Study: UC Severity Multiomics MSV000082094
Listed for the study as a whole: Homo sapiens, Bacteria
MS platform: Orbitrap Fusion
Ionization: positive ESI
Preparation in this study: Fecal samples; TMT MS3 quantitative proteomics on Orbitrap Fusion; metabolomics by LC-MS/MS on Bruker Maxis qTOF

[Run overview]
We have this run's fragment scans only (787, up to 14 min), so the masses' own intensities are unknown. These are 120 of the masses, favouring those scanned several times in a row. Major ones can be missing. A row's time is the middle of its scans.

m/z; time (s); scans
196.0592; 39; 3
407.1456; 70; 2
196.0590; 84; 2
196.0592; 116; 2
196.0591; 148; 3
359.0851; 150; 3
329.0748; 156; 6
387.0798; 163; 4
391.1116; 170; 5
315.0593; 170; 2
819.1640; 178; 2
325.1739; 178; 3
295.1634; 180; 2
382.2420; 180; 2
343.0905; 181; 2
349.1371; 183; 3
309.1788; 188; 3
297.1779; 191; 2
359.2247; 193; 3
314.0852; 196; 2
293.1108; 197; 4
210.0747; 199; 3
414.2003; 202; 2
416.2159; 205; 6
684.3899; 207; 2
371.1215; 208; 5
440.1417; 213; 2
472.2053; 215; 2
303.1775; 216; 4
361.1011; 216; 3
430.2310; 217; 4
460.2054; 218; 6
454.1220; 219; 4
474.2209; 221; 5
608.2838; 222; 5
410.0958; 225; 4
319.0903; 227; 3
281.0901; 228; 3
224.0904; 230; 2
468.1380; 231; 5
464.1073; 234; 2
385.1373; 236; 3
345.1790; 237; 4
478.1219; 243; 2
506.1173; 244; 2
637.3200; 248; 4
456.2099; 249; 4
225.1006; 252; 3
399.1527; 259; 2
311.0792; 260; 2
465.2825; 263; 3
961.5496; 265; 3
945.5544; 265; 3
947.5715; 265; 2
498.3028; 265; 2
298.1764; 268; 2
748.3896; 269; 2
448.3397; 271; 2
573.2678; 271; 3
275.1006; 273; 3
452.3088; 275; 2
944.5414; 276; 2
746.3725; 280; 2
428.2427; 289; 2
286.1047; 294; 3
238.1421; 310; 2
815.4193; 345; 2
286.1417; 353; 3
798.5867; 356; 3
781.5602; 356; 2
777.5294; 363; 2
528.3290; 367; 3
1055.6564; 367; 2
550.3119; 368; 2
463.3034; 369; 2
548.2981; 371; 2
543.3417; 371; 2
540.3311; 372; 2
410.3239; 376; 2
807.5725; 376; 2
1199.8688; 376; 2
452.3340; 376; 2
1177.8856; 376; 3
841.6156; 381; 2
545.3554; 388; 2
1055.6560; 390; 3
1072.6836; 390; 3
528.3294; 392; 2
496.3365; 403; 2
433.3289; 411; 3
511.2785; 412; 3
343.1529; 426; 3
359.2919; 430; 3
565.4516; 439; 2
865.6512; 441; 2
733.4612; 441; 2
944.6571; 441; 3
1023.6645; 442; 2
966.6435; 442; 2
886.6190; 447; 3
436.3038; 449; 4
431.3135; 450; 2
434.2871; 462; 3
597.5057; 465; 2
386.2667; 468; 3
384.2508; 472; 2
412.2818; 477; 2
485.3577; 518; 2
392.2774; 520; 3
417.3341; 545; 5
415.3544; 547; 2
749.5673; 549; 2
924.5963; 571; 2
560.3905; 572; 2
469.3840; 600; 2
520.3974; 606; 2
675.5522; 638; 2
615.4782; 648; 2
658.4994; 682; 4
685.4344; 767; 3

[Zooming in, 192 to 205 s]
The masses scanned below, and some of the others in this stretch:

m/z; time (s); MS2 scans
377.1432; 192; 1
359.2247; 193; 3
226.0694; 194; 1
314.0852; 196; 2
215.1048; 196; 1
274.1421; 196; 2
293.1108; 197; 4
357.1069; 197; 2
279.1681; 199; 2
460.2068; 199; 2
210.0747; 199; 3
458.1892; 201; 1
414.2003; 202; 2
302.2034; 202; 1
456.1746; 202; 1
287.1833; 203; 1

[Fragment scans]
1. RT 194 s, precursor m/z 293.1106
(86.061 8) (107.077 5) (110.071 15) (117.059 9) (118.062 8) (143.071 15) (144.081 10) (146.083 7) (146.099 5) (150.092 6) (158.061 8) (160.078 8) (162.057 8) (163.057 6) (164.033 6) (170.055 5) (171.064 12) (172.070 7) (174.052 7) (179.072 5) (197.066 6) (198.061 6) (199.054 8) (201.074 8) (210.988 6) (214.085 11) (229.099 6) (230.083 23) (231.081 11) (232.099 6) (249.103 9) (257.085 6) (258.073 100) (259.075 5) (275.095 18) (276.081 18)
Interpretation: Best ion formula, uncertain: C14H17N2O5+.

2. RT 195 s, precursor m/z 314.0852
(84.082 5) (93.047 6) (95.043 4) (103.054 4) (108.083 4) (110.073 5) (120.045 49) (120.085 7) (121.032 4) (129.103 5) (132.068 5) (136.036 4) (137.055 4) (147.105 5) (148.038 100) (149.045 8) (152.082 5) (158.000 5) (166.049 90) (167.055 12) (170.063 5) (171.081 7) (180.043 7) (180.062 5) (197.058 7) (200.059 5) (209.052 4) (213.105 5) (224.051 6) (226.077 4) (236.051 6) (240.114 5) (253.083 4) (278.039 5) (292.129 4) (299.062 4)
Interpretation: Best ion formula, uncertain: C13H16NO8+. This scan alone may not settle the call.
Annotated peaks: m/z 103.054 C8H7+; m/z 120.045 C7H6NO+ (loss of C6H10O7); m/z 148.038 C8H6NO2+ (loss of C5H10O6); m/z 166.049 C8H8NO3+ (loss of C5H8O5); m/z 171.081 C12H11O+ (loss of CH5NO7)

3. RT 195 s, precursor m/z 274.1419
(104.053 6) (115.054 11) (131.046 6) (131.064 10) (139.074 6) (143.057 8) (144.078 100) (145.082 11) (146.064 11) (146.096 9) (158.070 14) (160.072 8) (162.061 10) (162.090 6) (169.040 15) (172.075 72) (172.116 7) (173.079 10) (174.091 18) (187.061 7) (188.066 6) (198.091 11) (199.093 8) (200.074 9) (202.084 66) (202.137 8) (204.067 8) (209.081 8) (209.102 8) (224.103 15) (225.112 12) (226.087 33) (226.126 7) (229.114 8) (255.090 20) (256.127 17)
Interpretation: Likely formula C16H19NO3 ([M+H]+, ion C16H20NO3+).

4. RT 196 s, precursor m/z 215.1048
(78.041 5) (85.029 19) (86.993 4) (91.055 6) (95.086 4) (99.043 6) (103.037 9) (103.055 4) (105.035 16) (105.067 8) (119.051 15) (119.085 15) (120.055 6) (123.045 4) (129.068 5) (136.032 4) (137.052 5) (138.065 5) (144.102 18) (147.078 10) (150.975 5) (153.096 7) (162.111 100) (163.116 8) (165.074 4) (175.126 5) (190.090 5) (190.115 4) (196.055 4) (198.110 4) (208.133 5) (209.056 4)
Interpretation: Small ions: 119.085 C9H11+, 91.055 C7H7+.

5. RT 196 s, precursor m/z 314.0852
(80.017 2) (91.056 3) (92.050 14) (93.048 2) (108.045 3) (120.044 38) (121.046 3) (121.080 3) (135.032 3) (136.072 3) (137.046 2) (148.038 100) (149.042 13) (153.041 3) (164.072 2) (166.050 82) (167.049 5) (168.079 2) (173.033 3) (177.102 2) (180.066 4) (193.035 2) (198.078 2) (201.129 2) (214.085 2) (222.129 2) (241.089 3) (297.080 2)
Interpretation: Best ion formula, uncertain: C13H16NO8+. This scan alone may not settle the call.
Annotated peaks: m/z 92.050 C6H6N+; m/z 120.044 C7H6NO+ (loss of C6H10O7); m/z 148.038 C8H6NO2+ (loss of C5H10O6); m/z 166.050 C8H8NO3+ (loss of C5H8O5); m/z 167.049 C12H7O+

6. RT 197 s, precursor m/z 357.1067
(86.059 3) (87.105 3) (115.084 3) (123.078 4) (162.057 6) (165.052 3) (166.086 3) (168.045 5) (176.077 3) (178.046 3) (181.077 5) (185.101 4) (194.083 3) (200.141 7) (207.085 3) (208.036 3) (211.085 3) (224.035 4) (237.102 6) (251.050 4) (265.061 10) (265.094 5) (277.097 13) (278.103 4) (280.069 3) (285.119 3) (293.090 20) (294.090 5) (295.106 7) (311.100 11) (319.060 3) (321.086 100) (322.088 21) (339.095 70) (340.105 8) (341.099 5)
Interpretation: Likely formula C18H16N2O6 ([M+H]+, ion C18H17N2O6+).
Chance of each structure for C18H16N2O6 [M+H]+: minocromil, CCCc1c2nc(C(=O)O)cc(NC)c2cc2c(=O)cc(C(=O)O)oc12: 6%; CC1(C)C=Cc2cc(-c3c(C(=O)O)c(N)[nH]c(=O)c3C(=O)O)ccc2O1: 3%; CCCCc1cc2c(=O)cc(C(=O)O)[nH]c2c2c(=O)cc(C(=O)O)[nH]c12: 3%; other: 88%
Annotated peaks: m/z 168.045 C11H6NO+ (loss of C7H11NO5); m/z 237.102 C15H13N2O+ (loss of C3H4O5); m/z 277.097 C17H13N2O2+ (loss of CH4O4); m/z 293.090 C17H13N2O3+ (loss of CH2O2 + H2O); m/z 295.106 C17H15N2O3+ (loss of CH2O3); m/z 321.086 C18H13N2O4+ (loss of 2 H2O); m/z 339.095 C18H15N2O5+ (loss of H2O)

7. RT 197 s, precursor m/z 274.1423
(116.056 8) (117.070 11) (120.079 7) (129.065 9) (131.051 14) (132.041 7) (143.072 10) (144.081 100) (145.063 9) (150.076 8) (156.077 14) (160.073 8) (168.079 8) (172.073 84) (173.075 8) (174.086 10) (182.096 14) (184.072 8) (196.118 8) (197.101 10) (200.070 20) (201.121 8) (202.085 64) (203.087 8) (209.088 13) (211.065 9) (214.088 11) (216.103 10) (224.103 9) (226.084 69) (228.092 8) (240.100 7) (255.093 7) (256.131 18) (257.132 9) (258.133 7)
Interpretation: Likely formula C16H19NO3 ([M+H]+, ion C16H20NO3+).
Annotated peaks: m/z 117.070 C9H9+ (loss of C7H11NO3); m/z 120.079 C8H10N+ (loss of C8H10O3); m/z 143.072 C10H9N+•; m/z 144.081 C10H10N+ (loss of C6H10O3); m/z 168.079 C12H10N+ (loss of C4H10O3); m/z 182.096 C13H12N+ (loss of C3H8O3); m/z 200.070 C12H10NO2+ (loss of C4H10O); m/z 202.085 C12H12NO2+ (loss of C4H8O)

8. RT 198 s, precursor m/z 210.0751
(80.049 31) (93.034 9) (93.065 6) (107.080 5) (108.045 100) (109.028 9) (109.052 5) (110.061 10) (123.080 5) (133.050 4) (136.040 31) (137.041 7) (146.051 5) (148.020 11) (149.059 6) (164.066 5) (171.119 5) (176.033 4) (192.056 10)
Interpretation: Small ions: 123.080 C8H11O+, 109.028 C6H5O2+, 93.034 C6H5O+, 80.049 C5H6N+.

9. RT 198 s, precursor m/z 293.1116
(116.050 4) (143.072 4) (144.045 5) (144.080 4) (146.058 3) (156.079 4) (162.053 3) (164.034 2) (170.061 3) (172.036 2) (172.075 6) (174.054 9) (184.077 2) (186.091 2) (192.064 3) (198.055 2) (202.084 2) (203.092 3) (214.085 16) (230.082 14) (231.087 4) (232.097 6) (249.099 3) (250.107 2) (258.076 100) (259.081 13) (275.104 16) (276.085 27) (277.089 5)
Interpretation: Best ion formula, uncertain: C14H17N2O5+. This scan alone may not settle the call.
Annotated peaks: m/z 144.080 C10H10N+ (loss of C4H7NO5); m/z 172.075 C11H10NO+ (loss of C3H7NO4); m/z 174.054 C10H8NO2+ (loss of C4H9NO3); m/z 214.085 C13H12NO2+ (loss of CH5NO3); m/z 258.076 C14H12NO4+ (loss of H2O + NH3); m/z 276.085 C14H14NO5+ (loss of NH3)

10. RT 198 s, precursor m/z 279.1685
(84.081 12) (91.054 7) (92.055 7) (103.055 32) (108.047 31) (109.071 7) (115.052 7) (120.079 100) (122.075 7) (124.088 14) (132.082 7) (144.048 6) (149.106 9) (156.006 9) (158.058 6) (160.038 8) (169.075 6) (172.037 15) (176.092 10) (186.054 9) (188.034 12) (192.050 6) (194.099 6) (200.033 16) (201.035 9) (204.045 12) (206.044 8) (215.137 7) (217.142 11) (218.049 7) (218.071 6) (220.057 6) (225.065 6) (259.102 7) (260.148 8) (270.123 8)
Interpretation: Best ion formula, uncertain: C15H23N2O3+.

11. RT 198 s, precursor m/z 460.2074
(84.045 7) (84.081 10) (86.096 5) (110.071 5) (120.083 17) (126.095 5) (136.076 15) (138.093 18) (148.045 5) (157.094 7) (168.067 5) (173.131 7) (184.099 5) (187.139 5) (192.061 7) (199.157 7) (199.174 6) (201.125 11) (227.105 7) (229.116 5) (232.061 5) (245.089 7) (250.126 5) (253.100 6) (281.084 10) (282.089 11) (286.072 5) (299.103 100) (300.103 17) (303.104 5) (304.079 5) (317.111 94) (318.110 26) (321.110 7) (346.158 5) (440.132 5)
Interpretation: Small ions: 136.076 C8H10NO+, 110.071 C5H8N3+, 86.096 C5H12N+, 84.081 C5H10N+. Possible markers: 136.076 (tyrosine immonium).

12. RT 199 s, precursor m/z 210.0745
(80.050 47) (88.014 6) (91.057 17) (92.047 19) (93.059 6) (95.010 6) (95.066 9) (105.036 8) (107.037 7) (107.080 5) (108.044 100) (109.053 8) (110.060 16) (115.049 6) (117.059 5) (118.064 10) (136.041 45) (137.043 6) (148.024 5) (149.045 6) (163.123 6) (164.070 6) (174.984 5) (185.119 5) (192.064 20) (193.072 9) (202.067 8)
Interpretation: Best ion formula, uncertain: C10H12NO4+. This ion alone may not settle the call.
Annotated peaks: m/z 80.050 C5H6N+ (loss of C5H6O4); m/z 108.044 C6H6NO+ (loss of C4H6O3); m/z 110.060 C6H8NO+ (loss of C4H4O3); m/z 118.064 C8H8N+ (loss of C2H4O4); m/z 164.070 C9H10NO2+ (loss of CH2O2); m/z 192.064 C10H10NO3+ (loss of H2O)

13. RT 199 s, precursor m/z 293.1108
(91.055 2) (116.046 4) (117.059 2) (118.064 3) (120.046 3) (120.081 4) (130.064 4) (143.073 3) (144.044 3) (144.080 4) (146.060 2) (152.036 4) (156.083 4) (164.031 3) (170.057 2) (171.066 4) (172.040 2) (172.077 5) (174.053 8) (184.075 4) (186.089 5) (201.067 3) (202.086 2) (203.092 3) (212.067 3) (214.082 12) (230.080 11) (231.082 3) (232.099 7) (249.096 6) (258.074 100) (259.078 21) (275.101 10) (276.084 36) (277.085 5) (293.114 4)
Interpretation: Composition C14H17N2O5+; not identified further.
Annotated peaks: m/z 184.075 C12H10NO+ (loss of C2H7NO4); m/z 214.082 C10H14O5+•; m/z 230.080 C13H12NO3+ (loss of CH5NO2); m/z 258.074 C14H12NO4+ (loss of H2O + NH3); m/z 293.114 C14H17N2O5+ precursor

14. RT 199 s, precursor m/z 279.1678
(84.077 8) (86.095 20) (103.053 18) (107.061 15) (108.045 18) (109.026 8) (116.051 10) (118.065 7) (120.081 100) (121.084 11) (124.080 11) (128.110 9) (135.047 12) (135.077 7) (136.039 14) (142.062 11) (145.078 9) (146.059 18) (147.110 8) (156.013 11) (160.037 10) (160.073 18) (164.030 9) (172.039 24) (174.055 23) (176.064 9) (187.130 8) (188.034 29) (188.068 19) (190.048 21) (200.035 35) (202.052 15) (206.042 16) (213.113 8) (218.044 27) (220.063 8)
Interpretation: Composition C15H23N2O3+; not identified further. This scan alone may not settle the call. Some main peaks are unassigned, so the spectrum may be mixed.

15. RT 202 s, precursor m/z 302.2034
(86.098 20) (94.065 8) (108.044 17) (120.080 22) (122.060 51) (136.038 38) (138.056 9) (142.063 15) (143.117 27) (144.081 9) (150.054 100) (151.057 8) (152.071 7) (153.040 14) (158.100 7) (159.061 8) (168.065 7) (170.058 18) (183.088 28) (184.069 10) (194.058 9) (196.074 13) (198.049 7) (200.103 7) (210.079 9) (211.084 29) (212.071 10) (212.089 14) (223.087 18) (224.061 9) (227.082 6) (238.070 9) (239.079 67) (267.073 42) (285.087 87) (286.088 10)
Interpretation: Small ions: 94.065 C6H8N+.

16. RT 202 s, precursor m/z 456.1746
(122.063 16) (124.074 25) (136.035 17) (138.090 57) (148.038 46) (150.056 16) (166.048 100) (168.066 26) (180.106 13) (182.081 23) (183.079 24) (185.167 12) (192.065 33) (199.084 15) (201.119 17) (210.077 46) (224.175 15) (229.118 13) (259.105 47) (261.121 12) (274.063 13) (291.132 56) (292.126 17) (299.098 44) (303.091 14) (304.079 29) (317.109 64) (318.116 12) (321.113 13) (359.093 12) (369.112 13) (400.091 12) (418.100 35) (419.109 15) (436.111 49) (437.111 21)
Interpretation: Unassigned.

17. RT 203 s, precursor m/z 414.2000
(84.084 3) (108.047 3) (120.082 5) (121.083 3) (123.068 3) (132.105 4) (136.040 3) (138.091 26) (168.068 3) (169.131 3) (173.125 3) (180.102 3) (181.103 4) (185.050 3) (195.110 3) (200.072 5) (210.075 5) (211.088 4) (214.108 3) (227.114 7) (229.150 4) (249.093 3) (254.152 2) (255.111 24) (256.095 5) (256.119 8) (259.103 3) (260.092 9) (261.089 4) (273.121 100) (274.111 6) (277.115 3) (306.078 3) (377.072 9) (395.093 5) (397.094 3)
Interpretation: Best ion formula, uncertain: C22H28N3O5+.

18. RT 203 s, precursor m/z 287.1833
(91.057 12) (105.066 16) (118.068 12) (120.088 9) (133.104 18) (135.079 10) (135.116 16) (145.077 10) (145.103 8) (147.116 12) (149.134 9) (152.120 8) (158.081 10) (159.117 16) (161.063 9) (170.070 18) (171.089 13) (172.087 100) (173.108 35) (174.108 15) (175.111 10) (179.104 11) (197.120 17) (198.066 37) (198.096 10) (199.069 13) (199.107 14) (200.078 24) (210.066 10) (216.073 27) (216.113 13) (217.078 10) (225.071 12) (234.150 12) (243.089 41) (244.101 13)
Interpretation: Best ion formula, uncertain: C15H27O5+. Some main peaks are unassigned, so the spectrum may be mixed.

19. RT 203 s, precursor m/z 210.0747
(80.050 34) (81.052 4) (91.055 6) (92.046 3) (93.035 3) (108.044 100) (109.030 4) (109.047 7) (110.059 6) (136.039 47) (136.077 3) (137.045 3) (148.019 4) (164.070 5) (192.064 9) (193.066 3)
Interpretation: Tentatively 2-hydroxy-5-(propanoylamino)benzoic acid, CCC(=O)Nc1ccc(O)c(C(=O)O)c1 (C10H11NO4, [M+H]+). Class: Benzene and substituted derivatives.
Chance of each structure for C10H11NO4 [M+H]+: 2-hydroxy-5-(propanoylamino)benzoic acid, CCC(=O)Nc1ccc(O)c(C(=O)O)c1: 61%; other: 39%
Annotated peaks: m/z 80.050 C5H6N+ (loss of C5H6O4); m/z 91.055 C7H7+ (loss of C3H5NO4); m/z 108.044 C6H6NO+ (loss of C4H6O3); m/z 110.059 C6H8NO+ (loss of C4H4O3); m/z 136.039 C7H6NO2+ (loss of C3H6O2); m/z 164.070 C9H10NO2+ (loss of CH2O2); m/z 192.064 C10H10NO3+ (loss of H2O)

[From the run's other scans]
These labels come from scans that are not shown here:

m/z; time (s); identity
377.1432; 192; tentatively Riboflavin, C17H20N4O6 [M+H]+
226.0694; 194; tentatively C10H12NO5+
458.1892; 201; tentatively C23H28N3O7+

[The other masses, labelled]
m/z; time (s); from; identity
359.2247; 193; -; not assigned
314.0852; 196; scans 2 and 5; tentatively C13H16NO8+
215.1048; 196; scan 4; not assigned
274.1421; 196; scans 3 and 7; probably C16H19NO3 [M+H]+
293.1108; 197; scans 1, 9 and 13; tentatively C14H17N2O5+
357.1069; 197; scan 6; probably C18H16N2O6 [M+H]+
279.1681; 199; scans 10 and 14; tentatively C15H23N2O3+
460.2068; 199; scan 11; not assigned
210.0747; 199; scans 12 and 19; tentatively 2-hydroxy-5-(propanoylamino)benzoic acid, C10H11NO4 [M+H]+
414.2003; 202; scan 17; tentatively C22H28N3O5+
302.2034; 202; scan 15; not assigned
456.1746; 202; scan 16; not assigned
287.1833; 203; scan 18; tentatively C15H27O5+ (the spectrum may be mixed)